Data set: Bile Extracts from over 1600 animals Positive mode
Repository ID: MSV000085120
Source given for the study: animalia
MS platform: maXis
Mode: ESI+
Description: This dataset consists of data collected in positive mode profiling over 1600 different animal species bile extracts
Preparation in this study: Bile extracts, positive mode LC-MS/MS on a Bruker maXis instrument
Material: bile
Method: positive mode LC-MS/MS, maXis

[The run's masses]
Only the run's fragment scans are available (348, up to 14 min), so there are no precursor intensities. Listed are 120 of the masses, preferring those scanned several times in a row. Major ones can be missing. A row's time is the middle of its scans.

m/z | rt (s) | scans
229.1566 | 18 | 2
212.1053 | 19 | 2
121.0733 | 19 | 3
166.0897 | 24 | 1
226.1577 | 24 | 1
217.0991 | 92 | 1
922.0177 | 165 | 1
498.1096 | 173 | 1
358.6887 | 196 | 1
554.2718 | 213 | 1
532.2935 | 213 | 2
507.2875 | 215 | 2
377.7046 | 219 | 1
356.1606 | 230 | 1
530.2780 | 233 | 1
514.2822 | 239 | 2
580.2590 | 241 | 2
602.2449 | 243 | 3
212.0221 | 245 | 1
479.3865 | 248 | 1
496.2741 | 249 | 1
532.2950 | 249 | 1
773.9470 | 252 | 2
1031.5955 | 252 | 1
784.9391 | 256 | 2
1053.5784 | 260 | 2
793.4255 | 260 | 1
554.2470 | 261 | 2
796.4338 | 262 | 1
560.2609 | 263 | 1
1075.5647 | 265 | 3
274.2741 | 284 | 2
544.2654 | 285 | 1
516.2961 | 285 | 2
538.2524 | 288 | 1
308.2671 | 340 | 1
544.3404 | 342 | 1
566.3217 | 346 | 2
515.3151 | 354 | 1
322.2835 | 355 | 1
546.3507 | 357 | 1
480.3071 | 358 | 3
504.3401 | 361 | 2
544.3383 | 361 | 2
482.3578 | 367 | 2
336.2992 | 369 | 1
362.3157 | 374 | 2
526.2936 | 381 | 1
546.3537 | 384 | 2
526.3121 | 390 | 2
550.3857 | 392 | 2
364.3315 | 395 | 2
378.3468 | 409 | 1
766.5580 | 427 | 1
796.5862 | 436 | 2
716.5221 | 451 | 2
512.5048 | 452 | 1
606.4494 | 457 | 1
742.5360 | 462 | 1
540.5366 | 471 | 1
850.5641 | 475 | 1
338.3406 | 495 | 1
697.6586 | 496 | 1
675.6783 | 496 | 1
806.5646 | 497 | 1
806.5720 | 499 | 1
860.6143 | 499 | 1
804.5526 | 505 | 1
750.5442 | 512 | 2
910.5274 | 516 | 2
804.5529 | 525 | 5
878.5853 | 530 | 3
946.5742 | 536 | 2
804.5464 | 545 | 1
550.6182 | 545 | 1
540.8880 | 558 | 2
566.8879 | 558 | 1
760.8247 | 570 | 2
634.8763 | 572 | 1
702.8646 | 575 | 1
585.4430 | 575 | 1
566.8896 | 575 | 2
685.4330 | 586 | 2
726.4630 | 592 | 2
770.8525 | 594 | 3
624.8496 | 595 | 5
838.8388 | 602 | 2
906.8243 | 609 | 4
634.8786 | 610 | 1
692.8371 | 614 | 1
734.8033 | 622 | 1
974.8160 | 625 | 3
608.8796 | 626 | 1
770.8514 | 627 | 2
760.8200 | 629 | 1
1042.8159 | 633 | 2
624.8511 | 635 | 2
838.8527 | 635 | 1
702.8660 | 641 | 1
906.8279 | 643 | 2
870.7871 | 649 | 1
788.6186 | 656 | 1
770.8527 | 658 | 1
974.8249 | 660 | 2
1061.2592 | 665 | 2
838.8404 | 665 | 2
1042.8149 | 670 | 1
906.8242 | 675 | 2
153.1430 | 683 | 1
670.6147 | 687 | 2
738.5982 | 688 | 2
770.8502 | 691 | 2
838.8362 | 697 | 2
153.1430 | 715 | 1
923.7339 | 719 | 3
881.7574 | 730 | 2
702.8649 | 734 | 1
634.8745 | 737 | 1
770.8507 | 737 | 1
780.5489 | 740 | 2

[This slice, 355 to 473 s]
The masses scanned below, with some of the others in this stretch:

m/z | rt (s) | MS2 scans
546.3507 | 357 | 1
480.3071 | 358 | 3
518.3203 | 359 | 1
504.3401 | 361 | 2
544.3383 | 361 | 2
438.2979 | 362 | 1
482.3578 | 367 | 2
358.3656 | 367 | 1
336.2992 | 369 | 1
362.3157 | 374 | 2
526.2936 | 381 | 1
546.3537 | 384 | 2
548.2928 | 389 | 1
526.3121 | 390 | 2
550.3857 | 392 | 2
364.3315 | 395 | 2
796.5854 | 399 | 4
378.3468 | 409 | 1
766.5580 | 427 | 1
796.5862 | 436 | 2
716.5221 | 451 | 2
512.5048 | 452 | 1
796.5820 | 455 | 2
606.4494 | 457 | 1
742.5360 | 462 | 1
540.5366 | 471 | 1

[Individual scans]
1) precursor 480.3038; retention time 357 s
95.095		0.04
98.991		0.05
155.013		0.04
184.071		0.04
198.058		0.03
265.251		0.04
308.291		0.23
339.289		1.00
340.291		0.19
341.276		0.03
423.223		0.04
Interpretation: Ion formula probably C23H47NO7P+. Confidence 0.86. Likely class: Glycerophospholipids.

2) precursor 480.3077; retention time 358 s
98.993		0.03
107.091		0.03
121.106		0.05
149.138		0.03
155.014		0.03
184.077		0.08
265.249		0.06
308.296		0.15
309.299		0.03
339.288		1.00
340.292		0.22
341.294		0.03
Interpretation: Ion formula C23H47NO7P+; adduct and structure open. Confidence 0.97. Likely class: Glycerophospholipids. This scan alone may not settle the call.

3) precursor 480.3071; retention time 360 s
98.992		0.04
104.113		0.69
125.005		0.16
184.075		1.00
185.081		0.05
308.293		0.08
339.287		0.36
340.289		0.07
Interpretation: Assigned ions: 339.287 C21H39O3+, 308.293 C20H38NO+, 184.075 C12H10NO+. Ion formula C23H47NO7P+; adduct and structure open. Confidence 0.99. Likely class: Glycerophospholipids.

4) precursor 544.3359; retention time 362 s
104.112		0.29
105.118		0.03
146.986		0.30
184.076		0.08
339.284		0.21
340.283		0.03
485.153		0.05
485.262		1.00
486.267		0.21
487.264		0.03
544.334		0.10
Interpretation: Fragments: 485.262 C23H43NaO7P+, 339.284 C19H40NaO3+, 184.076 C12H10NO+. Ion C26H52NNaO7P+, likely [M+Na]+ of C26H52NO7P; structure open. Confidence 0.91. Likely class: Glycerophospholipids.

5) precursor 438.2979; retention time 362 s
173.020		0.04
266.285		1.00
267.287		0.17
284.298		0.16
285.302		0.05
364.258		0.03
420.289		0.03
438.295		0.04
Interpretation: Ion C21H45NO6P+, likely [M+H]+ of C21H44NO6P; structure open. Confidence 0.96. Likely class: Glycerophospholipids.

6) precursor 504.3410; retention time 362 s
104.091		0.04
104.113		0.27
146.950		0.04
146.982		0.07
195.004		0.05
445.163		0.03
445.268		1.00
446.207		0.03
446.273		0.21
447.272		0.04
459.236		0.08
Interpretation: Fragments: 445.268 C21H43NaO6P+, 146.982 C2H5NaO4P+. Ion formula probably C24H52NNaO6P+. Confidence 0.56. Likely class: Glycerophospholipids.

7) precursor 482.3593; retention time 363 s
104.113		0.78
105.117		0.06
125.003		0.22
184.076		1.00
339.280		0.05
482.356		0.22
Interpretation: Ion formula C24H53NO6P+; adduct and structure open. This scan alone may not settle the call.

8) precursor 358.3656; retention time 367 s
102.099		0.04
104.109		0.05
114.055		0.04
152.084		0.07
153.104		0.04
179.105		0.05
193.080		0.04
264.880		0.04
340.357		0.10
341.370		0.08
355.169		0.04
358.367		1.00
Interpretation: Ion formula C22H48NO2+; adduct and structure open. This scan alone may not settle the call.

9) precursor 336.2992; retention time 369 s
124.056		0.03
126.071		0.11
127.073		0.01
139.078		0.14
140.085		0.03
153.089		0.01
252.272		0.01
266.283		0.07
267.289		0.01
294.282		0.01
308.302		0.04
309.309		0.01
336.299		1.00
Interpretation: Ion formula probably C20H38N3O+. This scan alone may not settle the call.

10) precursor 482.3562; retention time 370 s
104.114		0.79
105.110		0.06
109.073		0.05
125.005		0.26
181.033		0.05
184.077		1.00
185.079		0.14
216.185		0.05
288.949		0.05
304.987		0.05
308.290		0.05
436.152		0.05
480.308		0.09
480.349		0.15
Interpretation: Ion formula C24H53NO6P+; adduct and structure open. This scan alone may not settle the call.

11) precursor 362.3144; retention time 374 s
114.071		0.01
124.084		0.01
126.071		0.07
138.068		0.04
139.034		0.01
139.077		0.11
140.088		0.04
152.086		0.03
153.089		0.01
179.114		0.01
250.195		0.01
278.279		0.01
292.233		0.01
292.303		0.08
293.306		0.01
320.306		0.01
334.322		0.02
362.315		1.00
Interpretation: Ion formula probably C20H41N3NaO+. This ion alone may not settle the call.

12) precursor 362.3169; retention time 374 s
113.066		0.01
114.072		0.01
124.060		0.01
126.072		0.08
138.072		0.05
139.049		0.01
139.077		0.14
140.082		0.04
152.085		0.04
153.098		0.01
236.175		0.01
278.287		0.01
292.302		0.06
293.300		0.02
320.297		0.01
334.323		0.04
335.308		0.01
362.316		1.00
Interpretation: Ion formula probably C20H41N3NaO+. This ion alone may not settle the call.

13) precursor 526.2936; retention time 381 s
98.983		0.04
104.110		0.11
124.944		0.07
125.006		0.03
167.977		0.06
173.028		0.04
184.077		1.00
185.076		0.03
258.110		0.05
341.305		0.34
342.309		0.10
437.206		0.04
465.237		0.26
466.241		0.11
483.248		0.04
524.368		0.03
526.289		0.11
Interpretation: Ion formula probably C24H47NO9P+. What was isolated is the M+2 isotope of that ion.

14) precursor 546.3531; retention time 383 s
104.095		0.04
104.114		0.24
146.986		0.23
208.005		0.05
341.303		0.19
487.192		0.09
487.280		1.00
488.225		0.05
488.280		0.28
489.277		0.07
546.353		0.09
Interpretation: Fragments: 487.280 C23H45NaO7P+, 341.303 C21H41O3+. Tentatively the lipid LPC 18:0 (C26H54NO7P, [M+Na]+). Confidence 0.51.

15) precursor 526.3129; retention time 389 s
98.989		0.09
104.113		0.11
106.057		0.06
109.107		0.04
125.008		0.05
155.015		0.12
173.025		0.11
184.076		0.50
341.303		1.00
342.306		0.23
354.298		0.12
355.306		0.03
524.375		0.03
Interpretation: Peaks explained: 354.298 C21H40NO3+, 341.303 C21H41O3+, 184.076 C12H10NO+. Tentatively the lipid LPS 18:0 (C24H48NO9P, [M+H]+). Confidence 0.56.

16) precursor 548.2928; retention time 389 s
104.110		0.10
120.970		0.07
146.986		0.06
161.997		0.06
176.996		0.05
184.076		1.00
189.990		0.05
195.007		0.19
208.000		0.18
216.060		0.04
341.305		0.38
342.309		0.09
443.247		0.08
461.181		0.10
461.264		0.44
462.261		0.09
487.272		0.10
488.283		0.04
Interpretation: Elutes with scan 15, and together they fit one molecule, C24H48NO9P, as [M+H]+ there and [M+Na]+ here. So this ion is probably C24H48NNaO9P+.

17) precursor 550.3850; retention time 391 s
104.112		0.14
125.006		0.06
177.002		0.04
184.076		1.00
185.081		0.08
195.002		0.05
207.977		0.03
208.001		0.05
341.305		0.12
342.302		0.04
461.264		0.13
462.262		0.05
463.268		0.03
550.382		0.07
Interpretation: Assigned product ions: 342.302 C20H40NO3+, 341.305 C21H41O3+, 184.076 C12H10NO+. Lipid LPC 20:1 (C28H56NO7P, [M+H]+); chains and positions are not fixed. Confidence 0.95.

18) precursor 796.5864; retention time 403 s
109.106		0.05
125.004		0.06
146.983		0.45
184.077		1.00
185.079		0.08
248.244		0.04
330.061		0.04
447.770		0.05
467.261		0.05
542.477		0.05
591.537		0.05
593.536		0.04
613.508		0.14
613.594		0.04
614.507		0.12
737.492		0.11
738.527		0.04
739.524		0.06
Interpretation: Assigned product ions: 739.524 C42H76O8P+, 591.537 C38H71O4+, 542.477 C32H64NO5+, 146.983 C4H4O4P+. Ion formula C45H83NO8P+; adduct and structure open.

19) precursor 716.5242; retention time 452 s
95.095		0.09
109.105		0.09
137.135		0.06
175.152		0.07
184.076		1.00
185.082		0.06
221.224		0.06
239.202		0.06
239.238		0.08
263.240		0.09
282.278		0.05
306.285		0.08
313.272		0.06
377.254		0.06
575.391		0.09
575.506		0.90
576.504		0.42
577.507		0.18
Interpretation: Assigned product ions: 575.506 C37H67O4+, 239.238 C16H31O+, 184.076 C12H10NO+. Ion formula C39H75NO8P+; adduct and structure open. Confidence 1.00. Likely class: Glycerophospholipids.

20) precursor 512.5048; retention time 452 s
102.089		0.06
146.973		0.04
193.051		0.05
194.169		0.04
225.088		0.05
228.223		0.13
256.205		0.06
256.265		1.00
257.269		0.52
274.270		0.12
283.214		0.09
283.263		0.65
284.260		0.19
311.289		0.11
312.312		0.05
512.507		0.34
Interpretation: Fragment formulas: 284.260 C17H34NO2+, 283.263 C18H35O2+, 256.265 C16H34NO+. Ion formula C32H66NO3+; adduct and structure open. Confidence 0.94.

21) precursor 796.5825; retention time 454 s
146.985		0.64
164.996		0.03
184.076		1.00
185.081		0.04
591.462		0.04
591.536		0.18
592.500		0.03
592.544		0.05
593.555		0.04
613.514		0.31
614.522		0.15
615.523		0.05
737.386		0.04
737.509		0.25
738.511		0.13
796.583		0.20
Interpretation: Peaks explained: 737.509 C42H74O8P+, 591.536 C38H71O4+, 184.076 C12H10NO+, 146.985 C4H4O4P+. Ion formula probably C45H83NO8P+.

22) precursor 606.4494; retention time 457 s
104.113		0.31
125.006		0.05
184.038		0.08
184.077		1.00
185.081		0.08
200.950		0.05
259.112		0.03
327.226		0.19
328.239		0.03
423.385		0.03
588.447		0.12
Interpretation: Ion formula C32H65NO7P+; adduct and structure open. This ion alone may not settle the call.

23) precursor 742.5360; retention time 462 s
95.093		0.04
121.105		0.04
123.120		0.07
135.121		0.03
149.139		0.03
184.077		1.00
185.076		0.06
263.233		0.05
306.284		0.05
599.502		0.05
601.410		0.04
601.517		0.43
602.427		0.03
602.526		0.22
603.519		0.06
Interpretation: Assigned ions: 602.526 C35H73NO4P+, 601.517 C39H69O4+, 599.502 C39H67O4+, 184.077 C12H10NO+. Ion formula C41H77NO8P+; adduct and structure open. Confidence 0.99. Likely class: Glycerophospholipids.

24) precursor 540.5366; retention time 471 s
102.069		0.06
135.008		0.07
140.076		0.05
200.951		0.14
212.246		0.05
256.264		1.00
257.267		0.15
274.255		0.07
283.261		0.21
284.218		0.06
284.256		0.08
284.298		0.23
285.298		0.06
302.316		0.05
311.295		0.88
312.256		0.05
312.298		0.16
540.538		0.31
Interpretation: Ion formula probably C34H70NO3+. This scan alone may not settle the call. Confidence 0.76.

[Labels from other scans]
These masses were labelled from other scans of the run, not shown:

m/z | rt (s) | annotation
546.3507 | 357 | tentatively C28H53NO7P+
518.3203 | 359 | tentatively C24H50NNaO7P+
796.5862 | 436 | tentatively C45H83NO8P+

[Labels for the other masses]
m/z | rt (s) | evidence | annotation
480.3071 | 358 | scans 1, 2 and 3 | tentatively C23H47NO7P+
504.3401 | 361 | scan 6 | tentatively C24H52NNaO6P+
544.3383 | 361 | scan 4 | probably C26H52NO7P [M+Na]+
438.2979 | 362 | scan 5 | probably C21H44NO6P [M+H]+
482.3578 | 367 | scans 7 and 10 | probably C24H53NO6P+
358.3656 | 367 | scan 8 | probably C22H48NO2+
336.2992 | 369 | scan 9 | tentatively C20H38N3O+
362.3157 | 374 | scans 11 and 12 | tentatively C20H41N3NaO+
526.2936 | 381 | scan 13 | perhaps an isotope peak of C24H47NO9P+
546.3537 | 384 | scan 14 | tentatively LPC 18:0, C26H54NO7P [M+Na]+
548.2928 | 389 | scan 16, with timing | probably [M+Na]+ of the molecule that gives 526.3121 (tentatively LPS 18:0)
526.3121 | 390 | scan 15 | tentatively LPS 18:0, C24H48NO9P [M+H]+
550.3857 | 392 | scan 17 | LPC 20:1, C28H56NO7P [M+H]+
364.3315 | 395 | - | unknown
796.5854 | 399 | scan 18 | probably C45H83NO8P+
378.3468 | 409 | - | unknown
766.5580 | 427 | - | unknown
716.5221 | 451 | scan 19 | C39H75NO8P+
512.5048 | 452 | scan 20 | C32H66NO3+
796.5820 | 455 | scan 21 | tentatively C45H83NO8P+
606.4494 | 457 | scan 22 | probably C32H65NO7P+
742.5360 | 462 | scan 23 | C41H77NO8P+
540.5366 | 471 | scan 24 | tentatively C34H70NO3+

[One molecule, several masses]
- At 390 s, 2 masses probably come from one molecule, tentatively LPS 18:0 (C24H48NO9P): 526.3121 [M+H]+ and 548.2928 [M+Na]+.